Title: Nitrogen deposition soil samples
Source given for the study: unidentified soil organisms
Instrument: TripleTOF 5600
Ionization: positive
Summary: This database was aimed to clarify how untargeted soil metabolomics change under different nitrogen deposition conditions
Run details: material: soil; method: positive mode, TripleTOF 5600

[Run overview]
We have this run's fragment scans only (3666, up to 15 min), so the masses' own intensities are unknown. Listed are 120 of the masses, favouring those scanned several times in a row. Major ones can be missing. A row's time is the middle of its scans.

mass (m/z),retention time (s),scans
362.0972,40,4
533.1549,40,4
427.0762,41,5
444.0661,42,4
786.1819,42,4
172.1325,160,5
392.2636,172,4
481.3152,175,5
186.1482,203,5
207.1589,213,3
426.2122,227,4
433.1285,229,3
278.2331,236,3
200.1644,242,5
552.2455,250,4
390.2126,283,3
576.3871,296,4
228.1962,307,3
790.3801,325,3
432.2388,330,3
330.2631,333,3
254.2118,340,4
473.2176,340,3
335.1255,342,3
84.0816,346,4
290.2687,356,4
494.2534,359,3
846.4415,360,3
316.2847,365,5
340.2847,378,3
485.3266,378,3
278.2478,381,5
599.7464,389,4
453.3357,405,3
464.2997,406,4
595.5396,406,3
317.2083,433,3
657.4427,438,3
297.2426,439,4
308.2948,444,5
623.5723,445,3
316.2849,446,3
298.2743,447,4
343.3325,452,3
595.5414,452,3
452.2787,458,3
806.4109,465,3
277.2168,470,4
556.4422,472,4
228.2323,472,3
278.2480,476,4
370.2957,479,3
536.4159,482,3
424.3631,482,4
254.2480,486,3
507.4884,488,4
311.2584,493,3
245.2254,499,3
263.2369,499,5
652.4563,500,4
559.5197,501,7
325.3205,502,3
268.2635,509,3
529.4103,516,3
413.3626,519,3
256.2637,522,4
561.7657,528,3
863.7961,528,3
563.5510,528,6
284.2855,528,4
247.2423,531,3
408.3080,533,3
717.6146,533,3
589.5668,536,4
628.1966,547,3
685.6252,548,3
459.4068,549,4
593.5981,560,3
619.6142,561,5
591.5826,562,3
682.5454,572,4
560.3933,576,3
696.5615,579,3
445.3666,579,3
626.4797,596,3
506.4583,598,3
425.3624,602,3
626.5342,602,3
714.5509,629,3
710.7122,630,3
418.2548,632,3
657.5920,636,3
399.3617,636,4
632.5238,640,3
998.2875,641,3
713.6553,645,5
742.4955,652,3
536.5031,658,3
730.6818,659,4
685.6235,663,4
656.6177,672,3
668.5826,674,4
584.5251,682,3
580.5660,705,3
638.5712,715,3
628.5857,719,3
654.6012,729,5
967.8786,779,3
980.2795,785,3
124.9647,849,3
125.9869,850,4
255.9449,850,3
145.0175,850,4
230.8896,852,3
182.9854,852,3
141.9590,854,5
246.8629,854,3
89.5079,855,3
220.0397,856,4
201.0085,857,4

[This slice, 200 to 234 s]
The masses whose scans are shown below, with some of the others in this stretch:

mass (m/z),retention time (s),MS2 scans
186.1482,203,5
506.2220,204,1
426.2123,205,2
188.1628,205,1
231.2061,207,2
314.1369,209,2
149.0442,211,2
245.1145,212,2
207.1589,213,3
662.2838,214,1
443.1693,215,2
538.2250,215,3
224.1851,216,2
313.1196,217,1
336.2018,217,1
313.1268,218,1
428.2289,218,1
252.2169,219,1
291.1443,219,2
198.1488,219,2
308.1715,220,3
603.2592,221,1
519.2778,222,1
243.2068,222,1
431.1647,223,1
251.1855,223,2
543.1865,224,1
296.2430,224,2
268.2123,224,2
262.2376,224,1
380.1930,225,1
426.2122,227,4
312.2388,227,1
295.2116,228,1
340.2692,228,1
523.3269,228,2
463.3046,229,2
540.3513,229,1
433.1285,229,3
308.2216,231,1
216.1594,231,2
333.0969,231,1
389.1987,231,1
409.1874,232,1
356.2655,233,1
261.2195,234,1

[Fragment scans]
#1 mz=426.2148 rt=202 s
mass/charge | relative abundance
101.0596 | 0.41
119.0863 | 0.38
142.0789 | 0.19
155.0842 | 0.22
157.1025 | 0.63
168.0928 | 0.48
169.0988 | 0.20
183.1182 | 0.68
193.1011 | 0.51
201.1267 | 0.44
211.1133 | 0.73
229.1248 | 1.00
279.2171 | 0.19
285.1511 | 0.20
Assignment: Fragments with one fitting formula: 119.0863 C9H11+.

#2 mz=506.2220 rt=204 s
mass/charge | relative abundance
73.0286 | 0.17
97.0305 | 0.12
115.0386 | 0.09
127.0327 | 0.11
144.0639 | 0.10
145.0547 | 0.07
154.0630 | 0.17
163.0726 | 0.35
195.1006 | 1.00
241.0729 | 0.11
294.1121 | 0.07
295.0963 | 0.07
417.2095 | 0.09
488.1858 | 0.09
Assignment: Likely formula C22H32O12 ([M+NH4]+, ion C22H36NO12+).
Peak formulas, by exact mass:
- 417.2095: C20H33O9+ (loss of C2H3NO3)
- 241.0729: C14H11NO3+•
- 195.1006: C11H15O3+
- 154.0630: C8H10O3+•
- 115.0386: C5H7O3+
- 73.0286: C3H5O2+
Possible structures for C22H32O12 [M+NH4]+ (probability):
- C=CCc1cc(OC)c(OC2OC(COC3OCC(O)C(O)C3O)C(O)C(O)C2O)c(OC)c1 (in silico): 0.12
- other: 0.88

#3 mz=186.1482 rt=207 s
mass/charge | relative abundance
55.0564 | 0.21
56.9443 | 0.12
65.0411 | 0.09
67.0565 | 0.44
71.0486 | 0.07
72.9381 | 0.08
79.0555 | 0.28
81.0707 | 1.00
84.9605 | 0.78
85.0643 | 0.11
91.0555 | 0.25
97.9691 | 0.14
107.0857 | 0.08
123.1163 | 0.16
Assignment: Ion formula probably C10H20NO2+. This scan alone may not settle the call.

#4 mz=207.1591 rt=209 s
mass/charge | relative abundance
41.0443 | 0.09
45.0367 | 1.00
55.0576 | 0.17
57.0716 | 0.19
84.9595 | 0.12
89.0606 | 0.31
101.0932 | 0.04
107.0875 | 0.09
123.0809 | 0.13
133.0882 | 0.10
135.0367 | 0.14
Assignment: Tentatively Triethylene glycol monobutyl ether, CCCCOCCOCCOCCO (C10H22O4, [M+H]+). Much of the strong signal is not assigned to this ion.

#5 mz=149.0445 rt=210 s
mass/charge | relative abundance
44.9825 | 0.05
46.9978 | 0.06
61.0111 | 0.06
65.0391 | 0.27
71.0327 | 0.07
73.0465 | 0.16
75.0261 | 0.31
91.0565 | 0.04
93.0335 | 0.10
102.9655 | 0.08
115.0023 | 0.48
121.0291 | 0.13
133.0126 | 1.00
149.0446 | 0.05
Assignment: Unassigned.

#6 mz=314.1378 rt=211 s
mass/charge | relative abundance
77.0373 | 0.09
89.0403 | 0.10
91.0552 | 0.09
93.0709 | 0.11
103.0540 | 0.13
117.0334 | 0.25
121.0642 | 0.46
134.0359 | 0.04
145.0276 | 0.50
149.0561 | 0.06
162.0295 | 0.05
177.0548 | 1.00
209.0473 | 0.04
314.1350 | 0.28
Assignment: C18H19NO4, seen as [M+H]+. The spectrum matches feruloyltyramine, COc1cc(C=CC(=O)NCCc2ccc(O)cc2)ccc1O (MSI level 2).
Peak formulas, by exact mass:
- 314.1350: C18H20NO4+ precursor
- 177.0548: C10H9O3+ feruloyl acylium
- 145.0276: C9H5O2+
- 121.0642: C8H9O+ (piece *CCc1ccc(O)cc1)
- 117.0334: C8H5O+
- 103.0540: C8H7+
- 93.0709: C7H9+
- 91.0552: C7H7+ benzyl/tropylium
- 77.0373: C6H5+ phenyl

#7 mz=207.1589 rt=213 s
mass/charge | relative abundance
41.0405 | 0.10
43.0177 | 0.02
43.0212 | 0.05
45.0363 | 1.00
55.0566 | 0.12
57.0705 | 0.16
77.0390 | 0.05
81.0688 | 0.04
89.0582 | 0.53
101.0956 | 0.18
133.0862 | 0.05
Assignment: Composition C10H23O4+; not identified further. Much of the strong signal is not assigned to this ion.

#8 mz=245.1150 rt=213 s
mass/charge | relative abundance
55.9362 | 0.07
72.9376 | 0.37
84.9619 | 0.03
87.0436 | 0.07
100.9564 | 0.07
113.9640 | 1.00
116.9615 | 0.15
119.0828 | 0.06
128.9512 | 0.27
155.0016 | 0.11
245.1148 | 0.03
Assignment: Comes out with scan 4, and together they fit one molecule, C10H22O4, as [M+H]+ there and [M+K]+ here. So this ion is probably C10H22KO4+.

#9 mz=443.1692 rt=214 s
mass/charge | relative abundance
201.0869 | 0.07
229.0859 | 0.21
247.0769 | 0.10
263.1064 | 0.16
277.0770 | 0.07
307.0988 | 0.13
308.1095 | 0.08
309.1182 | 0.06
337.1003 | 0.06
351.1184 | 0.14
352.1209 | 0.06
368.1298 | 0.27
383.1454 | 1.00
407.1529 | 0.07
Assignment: Composition C24H27O8+; not identified further. This scan alone may not settle the call.

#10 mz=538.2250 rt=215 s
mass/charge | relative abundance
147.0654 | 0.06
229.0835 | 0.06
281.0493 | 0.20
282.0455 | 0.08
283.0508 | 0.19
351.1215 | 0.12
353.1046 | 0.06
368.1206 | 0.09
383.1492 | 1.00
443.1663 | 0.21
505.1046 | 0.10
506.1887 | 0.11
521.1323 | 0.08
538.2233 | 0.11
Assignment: Ion formula probably C26H36NO11+. This scan alone may not settle the call. Much of the strong signal is not assigned to this ion.

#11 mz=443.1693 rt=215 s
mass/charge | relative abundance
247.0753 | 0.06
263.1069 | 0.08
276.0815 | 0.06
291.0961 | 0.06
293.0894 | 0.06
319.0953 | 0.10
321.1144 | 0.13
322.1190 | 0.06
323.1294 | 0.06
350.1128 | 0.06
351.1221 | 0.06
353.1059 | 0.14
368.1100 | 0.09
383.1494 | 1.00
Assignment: Composition C24H27O8+; not identified further.
Peak formulas, by exact mass:
- 383.1494: C22H23O6+ (loss of C2H4O2)
- 351.1221: C21H19O5+ (loss of C3H8O3)
- 323.1294: C20H19O4+
- 321.1144: C20H17O4+
- 263.1069: C18H15O2+
- 247.0753: C17H11O2+

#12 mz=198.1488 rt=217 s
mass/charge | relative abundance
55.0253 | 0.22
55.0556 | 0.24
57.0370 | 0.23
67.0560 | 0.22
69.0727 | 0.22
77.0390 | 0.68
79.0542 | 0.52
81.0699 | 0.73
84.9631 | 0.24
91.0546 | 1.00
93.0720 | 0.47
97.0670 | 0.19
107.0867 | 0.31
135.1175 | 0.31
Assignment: Composition C11H20NO2+; not identified further. This scan alone may not settle the call.
Peak formulas, by exact mass:
- 135.1175: C10H15+ (loss of CH5NO2)
- 107.0867: C8H11+ (loss of C3H9NO2)
- 91.0546: C7H7+
- 81.0699: C6H9+
- 79.0542: C6H7+
- 77.0390: C6H5+

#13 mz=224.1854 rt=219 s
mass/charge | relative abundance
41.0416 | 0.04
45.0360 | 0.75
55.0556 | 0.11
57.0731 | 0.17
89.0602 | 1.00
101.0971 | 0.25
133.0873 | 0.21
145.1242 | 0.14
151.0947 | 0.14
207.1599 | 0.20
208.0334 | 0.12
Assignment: Elutes with scan 4, and together they fit one molecule, C10H22O4, as [M+H]+ there and [M+NH4]+ here. [M+NH4]+ of C10H22O4, probably Triethylene glycol monobutyl ether, CCCCOCCOCCOCCO.

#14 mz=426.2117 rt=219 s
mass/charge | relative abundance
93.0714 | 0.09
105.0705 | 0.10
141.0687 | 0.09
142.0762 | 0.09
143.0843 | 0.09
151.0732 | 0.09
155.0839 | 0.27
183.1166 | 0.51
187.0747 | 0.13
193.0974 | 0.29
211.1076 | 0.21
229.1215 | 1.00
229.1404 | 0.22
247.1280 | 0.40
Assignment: Likely formula C21H28O8 ([M+NH4]+, ion C21H32NO8+). This scan alone may not settle the call.
Peak formulas, by exact mass:
- 229.1215: C15H17O2+
- 187.0747: C12H11O2+
- 183.1166: C14H15+
- 141.0687: C11H9+
- 105.0705: C8H9+

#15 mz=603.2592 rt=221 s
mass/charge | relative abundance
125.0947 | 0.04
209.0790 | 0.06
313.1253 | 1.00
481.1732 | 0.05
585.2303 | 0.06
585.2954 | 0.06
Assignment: Likely formula C13H22O7 ([2M+Na]+, ion C26H44NaO14+). This ion alone may not settle the call.
Peak formulas, by exact mass:
- 313.1253: C13H22NaO7+
- 209.0790: C9H14NaO4+

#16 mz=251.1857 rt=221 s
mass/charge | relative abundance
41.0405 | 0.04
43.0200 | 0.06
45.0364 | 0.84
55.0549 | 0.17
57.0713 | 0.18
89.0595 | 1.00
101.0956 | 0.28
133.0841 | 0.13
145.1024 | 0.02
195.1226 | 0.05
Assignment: Tentatively Tetraethyleneglycol monobutyl ether, CCCCOCCOCCOCCOCCO or a related isomer (C12H26O5, [M+H]+).
Peak formulas, by exact mass:
- 195.1226: C8H19O5+ (loss of C4H8)
- 101.0956: C6H13O+
- 89.0595: C4H9O2+
- 55.0549: C4H7+
Possible structures for C12H26O5 [M+H]+ (probability):
- Tetraethyleneglycol monobutyl ether, CCCCOCCOCCOCCOCCO: 0.36
- other: 0.64

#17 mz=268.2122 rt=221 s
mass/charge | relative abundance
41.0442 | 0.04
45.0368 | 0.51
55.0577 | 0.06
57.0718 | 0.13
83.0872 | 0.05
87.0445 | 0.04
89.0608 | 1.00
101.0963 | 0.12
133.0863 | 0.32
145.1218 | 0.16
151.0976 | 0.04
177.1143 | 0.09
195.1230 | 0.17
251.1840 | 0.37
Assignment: Elutes with scan 16, and together they fit one molecule, C12H26O5, as [M+H]+ there and [M+NH4]+ here. [M+NH4]+ of C12H26O5, probably Tetraethyleneglycol monobutyl ether, CCCCOCCOCCOCCOCCO.
Peak formulas, by exact mass:
- 251.1840: C12H27O5+ (loss of NH3)
- 195.1230: C8H19O5+ (piece *OCCOCCOCCOCCO)
- 151.0976: C6H15O4+ (piece *OCCOCCOCCO)
- 145.1218: C8H17O2+ (piece *CCOCCOCCCC)
- 133.0863: C6H13O3+ (piece *CCOCCOCCO)
- 101.0963: C6H13O+ (piece *CCOCCCC)
- 89.0608: C4H9O2+ (piece *CCOCCO)
Possible structures for C12H26O5 [M+NH4]+ (probability):
- Tetraethyleneglycol monobutyl ether, CCCCOCCOCCOCCOCCO: 0.89
- other: 0.11

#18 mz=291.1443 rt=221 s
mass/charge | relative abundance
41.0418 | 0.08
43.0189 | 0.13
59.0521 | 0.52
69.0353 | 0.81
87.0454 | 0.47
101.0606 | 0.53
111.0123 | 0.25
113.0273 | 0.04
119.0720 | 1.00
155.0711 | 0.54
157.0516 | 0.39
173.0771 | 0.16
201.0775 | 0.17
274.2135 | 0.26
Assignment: Elutes with scan 15, and together they fit one molecule, C13H22O7, as [2M+Na]+ there and [M+H]+ here. That would make the ion C13H23O7+.

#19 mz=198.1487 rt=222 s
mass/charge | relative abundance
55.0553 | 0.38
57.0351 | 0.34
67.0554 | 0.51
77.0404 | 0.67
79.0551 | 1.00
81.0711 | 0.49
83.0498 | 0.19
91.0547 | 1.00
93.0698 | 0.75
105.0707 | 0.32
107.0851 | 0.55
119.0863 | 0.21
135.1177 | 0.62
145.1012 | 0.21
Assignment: Composition C11H20NO2+; not identified further.
Peak formulas, by exact mass:
- 145.1012: C11H13+ (loss of 2 H2O + NH3)
- 135.1177: C10H15+ (loss of CH5NO2)
- 119.0863: C9H11+
- 107.0851: C8H11+ (loss of C3H9NO2)
- 105.0707: C8H9+
- 93.0698: C7H9+
- 91.0547: C7H7+
- 83.0498: C5H7O+
- 81.0711: C6H9+
- 79.0551: C6H7+
- 67.0554: C5H7+
- 55.0553: C4H7+

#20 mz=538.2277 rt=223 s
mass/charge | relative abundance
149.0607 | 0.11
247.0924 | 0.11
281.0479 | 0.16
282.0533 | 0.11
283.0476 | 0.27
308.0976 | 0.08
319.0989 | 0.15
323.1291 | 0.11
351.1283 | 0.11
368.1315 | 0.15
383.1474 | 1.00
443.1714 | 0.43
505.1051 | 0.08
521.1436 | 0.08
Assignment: Composition C26H36NO11+; not identified further. Much of the strong signal is not assigned to this ion.

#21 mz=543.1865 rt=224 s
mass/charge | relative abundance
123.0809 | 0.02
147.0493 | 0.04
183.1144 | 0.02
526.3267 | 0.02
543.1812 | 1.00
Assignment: Ion formula probably C26H32NaO11+. This ion alone may not settle the call.

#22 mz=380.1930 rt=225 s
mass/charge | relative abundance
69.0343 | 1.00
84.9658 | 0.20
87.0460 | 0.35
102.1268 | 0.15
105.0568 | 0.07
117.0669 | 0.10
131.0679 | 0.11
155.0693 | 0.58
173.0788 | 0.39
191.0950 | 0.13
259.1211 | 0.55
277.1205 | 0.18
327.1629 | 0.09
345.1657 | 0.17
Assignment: Composition C16H30NO9+; not identified further. Class: Carboxylic acids and derivatives.
Peak formulas, by exact mass:
- 327.1629: C13H27O9+ (loss of C3H3N)
- 259.1211: C15H17NO3+•
- 191.0950: C11H13NO2+•
- 155.0693: C8H11O3+
- 69.0343: C4H5O+

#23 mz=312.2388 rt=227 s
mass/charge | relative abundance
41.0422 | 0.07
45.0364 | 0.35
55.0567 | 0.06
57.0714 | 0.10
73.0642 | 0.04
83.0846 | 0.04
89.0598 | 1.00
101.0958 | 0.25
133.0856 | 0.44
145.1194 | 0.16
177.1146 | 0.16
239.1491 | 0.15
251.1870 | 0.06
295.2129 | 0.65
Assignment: Likely formula C14H30O6 ([M+NH4]+, ion C14H34NO6+).
Peak formulas, by exact mass:
- 295.2129: C14H31O6+ (loss of NH3)
- 251.1870: C12H27O5+ (loss of C2H7NO)
- 239.1491: C10H23O6+ (loss of C4H11N)
- 133.0856: C6H13O3+
- 101.0958: C6H13O+
- 89.0598: C4H9O2+
Possible structures for C14H30O6 [M+NH4]+ (probability):
- 2-[2-[2-[2-(2-butoxyethoxy)ethoxy]ethoxy]ethoxy]ethanol, CCCCOCCOCCOCCOCCOCCO: 0.46
- other: 0.54

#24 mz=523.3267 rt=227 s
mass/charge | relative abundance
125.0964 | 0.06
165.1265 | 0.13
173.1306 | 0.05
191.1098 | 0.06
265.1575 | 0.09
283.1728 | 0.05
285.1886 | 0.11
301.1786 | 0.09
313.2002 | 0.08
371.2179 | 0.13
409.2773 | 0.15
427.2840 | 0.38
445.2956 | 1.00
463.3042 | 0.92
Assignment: Likely formula C29H46O8 ([M+H]+, ion C29H47O8+).
Peak formulas, by exact mass:
- 463.3042: C27H43O6+ (loss of C2H4O2)
- 445.2956: C27H41O5+ (loss of C2H6O3)
- 427.2840: C27H39O4+
- 409.2773: C20H41O8+
- 313.2002: C17H29O5+
- 301.1786: C19H25O3+
- 265.1575: C19H21O+
- 165.1265: C11H17O+
- 125.0964: C8H13O+
Possible structures for C29H46O8 [M+H]+ (probability):
- Viticosterone E, CC(=O)OC(C)(C)CCC(O)C(C)(O)C1CCC2(O)C3=CC(=O)C4CC(O)C(O)CC4(C)C3CCC12C: 0.21
- other: 0.79

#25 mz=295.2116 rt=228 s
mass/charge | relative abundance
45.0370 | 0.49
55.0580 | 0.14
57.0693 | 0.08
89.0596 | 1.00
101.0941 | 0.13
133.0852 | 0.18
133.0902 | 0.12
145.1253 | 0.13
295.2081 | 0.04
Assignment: Elutes with scan 23, and together they fit one molecule, C14H30O6, as [M+NH4]+ there and [M+H]+ here. Tentatively 2-[2-[2-[2-(2-butoxyethoxy)ethoxy]ethoxy]ethoxy]ethanol, CCCCOCCOCCOCCOCCOCCO (C14H30O6, [M+H]+).
Peak formulas, by exact mass:
- 295.2081: C14H31O6+ precursor
- 133.0852: C6H13O3+
- 89.0596: C4H9O2+
- 57.0693: C4H9+
Possible structures for C14H30O6 [M+H]+ (probability):
- 2-[2-[2-[2-(2-butoxyethoxy)ethoxy]ethoxy]ethoxy]ethanol, CCCCOCCOCCOCCOCCOCCO: 0.66
- other: 0.34

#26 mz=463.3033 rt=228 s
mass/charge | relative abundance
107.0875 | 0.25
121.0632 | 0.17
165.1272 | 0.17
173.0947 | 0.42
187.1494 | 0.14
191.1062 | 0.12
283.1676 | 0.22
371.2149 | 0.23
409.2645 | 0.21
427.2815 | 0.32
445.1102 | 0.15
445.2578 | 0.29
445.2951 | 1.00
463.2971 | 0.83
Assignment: Ion formula probably C27H43O6+.

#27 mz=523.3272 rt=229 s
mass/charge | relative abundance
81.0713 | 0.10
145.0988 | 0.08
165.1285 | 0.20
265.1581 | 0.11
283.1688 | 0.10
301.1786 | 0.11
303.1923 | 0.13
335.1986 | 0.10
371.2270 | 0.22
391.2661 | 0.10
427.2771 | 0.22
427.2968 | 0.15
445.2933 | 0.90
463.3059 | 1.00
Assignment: Likely formula C29H46O8 ([M+H]+, ion C29H47O8+). Class: Steroids and steroid derivatives.
Peak formulas, by exact mass:
- 463.3059: C27H43O6+ (loss of C2H4O2)
- 445.2933: C27H41O5+ (loss of C2H6O3)
- 301.1786: C19H25O3+
- 283.1688: C19H23O2+
- 265.1581: C19H21O+
- 165.1285: C11H17O+
Possible structures for C29H46O8 [M+H]+ (probability):
- Viticosterone E, CC(=O)OC(C)(C)CCC(O)C(C)(O)C1CCC2(O)C3=CC(=O)C4CC(O)C(O)CC4(C)C3CCC12C: 0.38
- other: 0.62

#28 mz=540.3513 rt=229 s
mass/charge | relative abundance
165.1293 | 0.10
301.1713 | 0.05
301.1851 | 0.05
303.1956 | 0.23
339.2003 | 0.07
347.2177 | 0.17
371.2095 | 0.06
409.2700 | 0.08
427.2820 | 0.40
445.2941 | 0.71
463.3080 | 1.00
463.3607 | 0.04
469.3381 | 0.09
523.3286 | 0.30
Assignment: Elutes with scan 24, and the two masses fit one molecule, C29H46O8, as [M+H]+ there and [M+NH4]+ here. Tentatively Viticosterone E, CC(=O)OC(C)(C)CCC(O)C(C)(O)C1CCC2(O)C3=CC(=O)C4CC(O)C(O)CC4(C)C3CCC12C (C29H46O8, [M+NH4]+). Class: Steroids and steroid derivatives.
Peak formulas, by exact mass:
- 523.3286: C29H47O8+ (loss of NH3)
- 463.3080: C27H43O6+ (loss of C2H7NO2)
- 445.2941: C27H41O5+
- 427.2820: C27H39O4+
- 339.2003: C15H31O8+
- 303.1956: C19H27O3+
Possible structures for C29H46O8 [M+NH4]+ (probability):
- Viticosterone E, CC(=O)OC(C)(C)CCC(O)C(C)(O)C1CCC2(O)C3=CC(=O)C4CC(O)C(O)CC4(C)C3CCC12C: 0.66
- other: 0.34

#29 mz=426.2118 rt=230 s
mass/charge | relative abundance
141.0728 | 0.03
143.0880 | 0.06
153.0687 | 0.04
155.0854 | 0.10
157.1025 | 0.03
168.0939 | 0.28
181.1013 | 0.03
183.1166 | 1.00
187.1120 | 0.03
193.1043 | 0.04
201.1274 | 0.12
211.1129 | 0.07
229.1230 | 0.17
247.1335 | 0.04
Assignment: Likely formula C21H28O8 ([M+NH4]+, ion C21H32NO8+).
Peak formulas, by exact mass:
- 229.1230: C15H17O2+
- 211.1129: C15H15O+
- 201.1274: C14H17O+
- 183.1166: C14H15+
- 168.0939: C13H12+•
- 155.0854: C12H11+
- 153.0687: C12H9+

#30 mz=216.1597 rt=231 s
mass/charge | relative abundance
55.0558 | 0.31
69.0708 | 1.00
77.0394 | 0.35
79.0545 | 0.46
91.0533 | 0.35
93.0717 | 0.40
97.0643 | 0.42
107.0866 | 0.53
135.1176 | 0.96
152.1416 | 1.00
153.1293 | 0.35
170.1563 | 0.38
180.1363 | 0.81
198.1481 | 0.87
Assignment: Likely formula C11H21NO3 ([M+H]+, ion C11H22NO3+).
Peak formulas, by exact mass:
- 198.1481: C11H20NO2+ (loss of H2O)
- 135.1176: C10H15+
- 107.0866: C8H11+
- 97.0643: C6H9O+
- 91.0533: C7H7+
- 79.0545: C6H7+
- 77.0394: C6H5+
- 69.0708: C5H9+
Possible structures for C11H21NO3 [M+H]+ (probability):
- 11-amino-11-oxoundecanoic acid, NC(=O)CCCCCCCCCC(=O)O (in silico): 0.18
- other: 0.82

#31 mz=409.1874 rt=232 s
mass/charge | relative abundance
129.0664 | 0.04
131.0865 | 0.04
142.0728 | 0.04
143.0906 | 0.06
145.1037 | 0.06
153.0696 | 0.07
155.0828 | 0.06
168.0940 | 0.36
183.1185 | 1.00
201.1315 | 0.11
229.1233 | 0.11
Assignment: Ion formula probably C21H29O8+. This ion alone may not settle the call.

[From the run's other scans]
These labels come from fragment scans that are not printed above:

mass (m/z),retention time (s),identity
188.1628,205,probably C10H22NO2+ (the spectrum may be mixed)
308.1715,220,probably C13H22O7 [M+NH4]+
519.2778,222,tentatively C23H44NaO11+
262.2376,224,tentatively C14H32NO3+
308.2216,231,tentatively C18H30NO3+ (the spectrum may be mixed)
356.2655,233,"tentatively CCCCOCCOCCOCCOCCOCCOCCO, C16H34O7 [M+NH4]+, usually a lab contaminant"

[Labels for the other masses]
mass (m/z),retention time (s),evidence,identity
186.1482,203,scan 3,tentatively C10H20NO2+
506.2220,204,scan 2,probably C22H32O12 [M+NH4]+
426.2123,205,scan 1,unknown
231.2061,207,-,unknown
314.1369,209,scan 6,"putatively feruloyltyramine, C18H19NO4 [M+H]+"
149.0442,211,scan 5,unknown
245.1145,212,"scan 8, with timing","probably [M+K]+ of the molecule that gives 224.1851 (likely Triethylene glycol monobutyl ether), usually a lab contaminant"
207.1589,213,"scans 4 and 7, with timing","probably [M+H]+ of the molecule that gives 224.1851 (likely Triethylene glycol monobutyl ether), usually a lab contaminant"
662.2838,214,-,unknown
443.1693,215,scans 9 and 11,probably C24H27O8+
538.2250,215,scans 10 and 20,tentatively C26H36NO11+ (the spectrum may be mixed)
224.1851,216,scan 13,"likely Triethylene glycol monobutyl ether, C10H22O4 [M+NH4]+, usually a lab contaminant"
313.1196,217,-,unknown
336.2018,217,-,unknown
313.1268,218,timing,probably [M+Na]+ of the molecule that gives 308.1715 (C13H22O7)
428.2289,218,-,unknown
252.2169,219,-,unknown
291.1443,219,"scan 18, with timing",probably [M+H]+ of the molecule that gives 308.1715 (C13H22O7)
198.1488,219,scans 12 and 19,probably C11H20NO2+
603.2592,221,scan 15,probably C13H22O7 [2M+Na]+
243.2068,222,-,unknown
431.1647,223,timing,probably [M+Na]+ of the molecule that gives 426.2122 (C21H28O8)
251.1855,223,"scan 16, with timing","probably [M+H]+ of the molecule that gives 268.2123 (likely Tetraethyleneglycol monobutyl ether), usually a lab contaminant"
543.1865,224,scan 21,tentatively C26H32NaO11+
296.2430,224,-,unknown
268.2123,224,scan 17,"likely Tetraethyleneglycol monobutyl ether, C12H26O5 [M+NH4]+, usually a lab contaminant"
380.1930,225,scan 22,C16H30NO9+
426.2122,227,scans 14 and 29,probably C21H28O8 [M+NH4]+
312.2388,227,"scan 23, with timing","probably [M+NH4]+ of the molecule that gives 295.2116 (C14H30O6), usually a lab contaminant"
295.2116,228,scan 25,"tentatively 2-[2-[2-[2-(2-butoxyethoxy)ethoxy]ethoxy]ethoxy]ethanol, C14H30O6 [M+H]+, usually a lab contaminant"
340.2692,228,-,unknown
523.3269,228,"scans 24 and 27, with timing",probably [M+H]+ of the molecule that gives 540.3513 (tentatively Viticosterone E)
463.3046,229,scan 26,tentatively C27H43O6+
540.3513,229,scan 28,"tentatively Viticosterone E, C29H46O8 [M+NH4]+"
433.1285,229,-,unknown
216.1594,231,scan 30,probably C11H21NO3 [M+H]+
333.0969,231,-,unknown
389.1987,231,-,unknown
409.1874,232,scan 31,tentatively C21H29O8+
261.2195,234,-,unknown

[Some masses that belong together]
- At 216 s, 3 masses probably come from one molecule, likely Triethylene glycol monobutyl ether (C10H22O4), usually a lab contaminant: 224.1851 [M+NH4]+, 207.1589 [M+H]+ and 245.1145 [M+K]+.
- At 220 s, 3 masses probably come from one molecule, C13H22O7: 308.1715 [M+NH4]+, 291.1443 [M+H]+ and 313.1268 [M+Na]+.
- At 224 s, 2 masses probably come from one molecule, likely Tetraethyleneglycol monobutyl ether (C12H26O5), usually a lab contaminant: 268.2123 [M+NH4]+ and 251.1855 [M+H]+.
- At 227 s, 2 masses probably come from one molecule, C21H28O8: 426.2122 [M+NH4]+ and 431.1647 [M+Na]+.
- At 228 s, 2 masses probably come from one molecule, tentatively 2-[2-[2-[2-(2-butoxyethoxy)ethoxy]ethoxy]ethoxy]ethanol (C14H30O6), usually a lab contaminant: 295.2116 [M+H]+ and 312.2388 [M+NH4]+.
- At 229 s, 2 masses probably come from one molecule, tentatively Viticosterone E (C29H46O8): 540.3513 [M+NH4]+ and 523.3269 [M+H]+.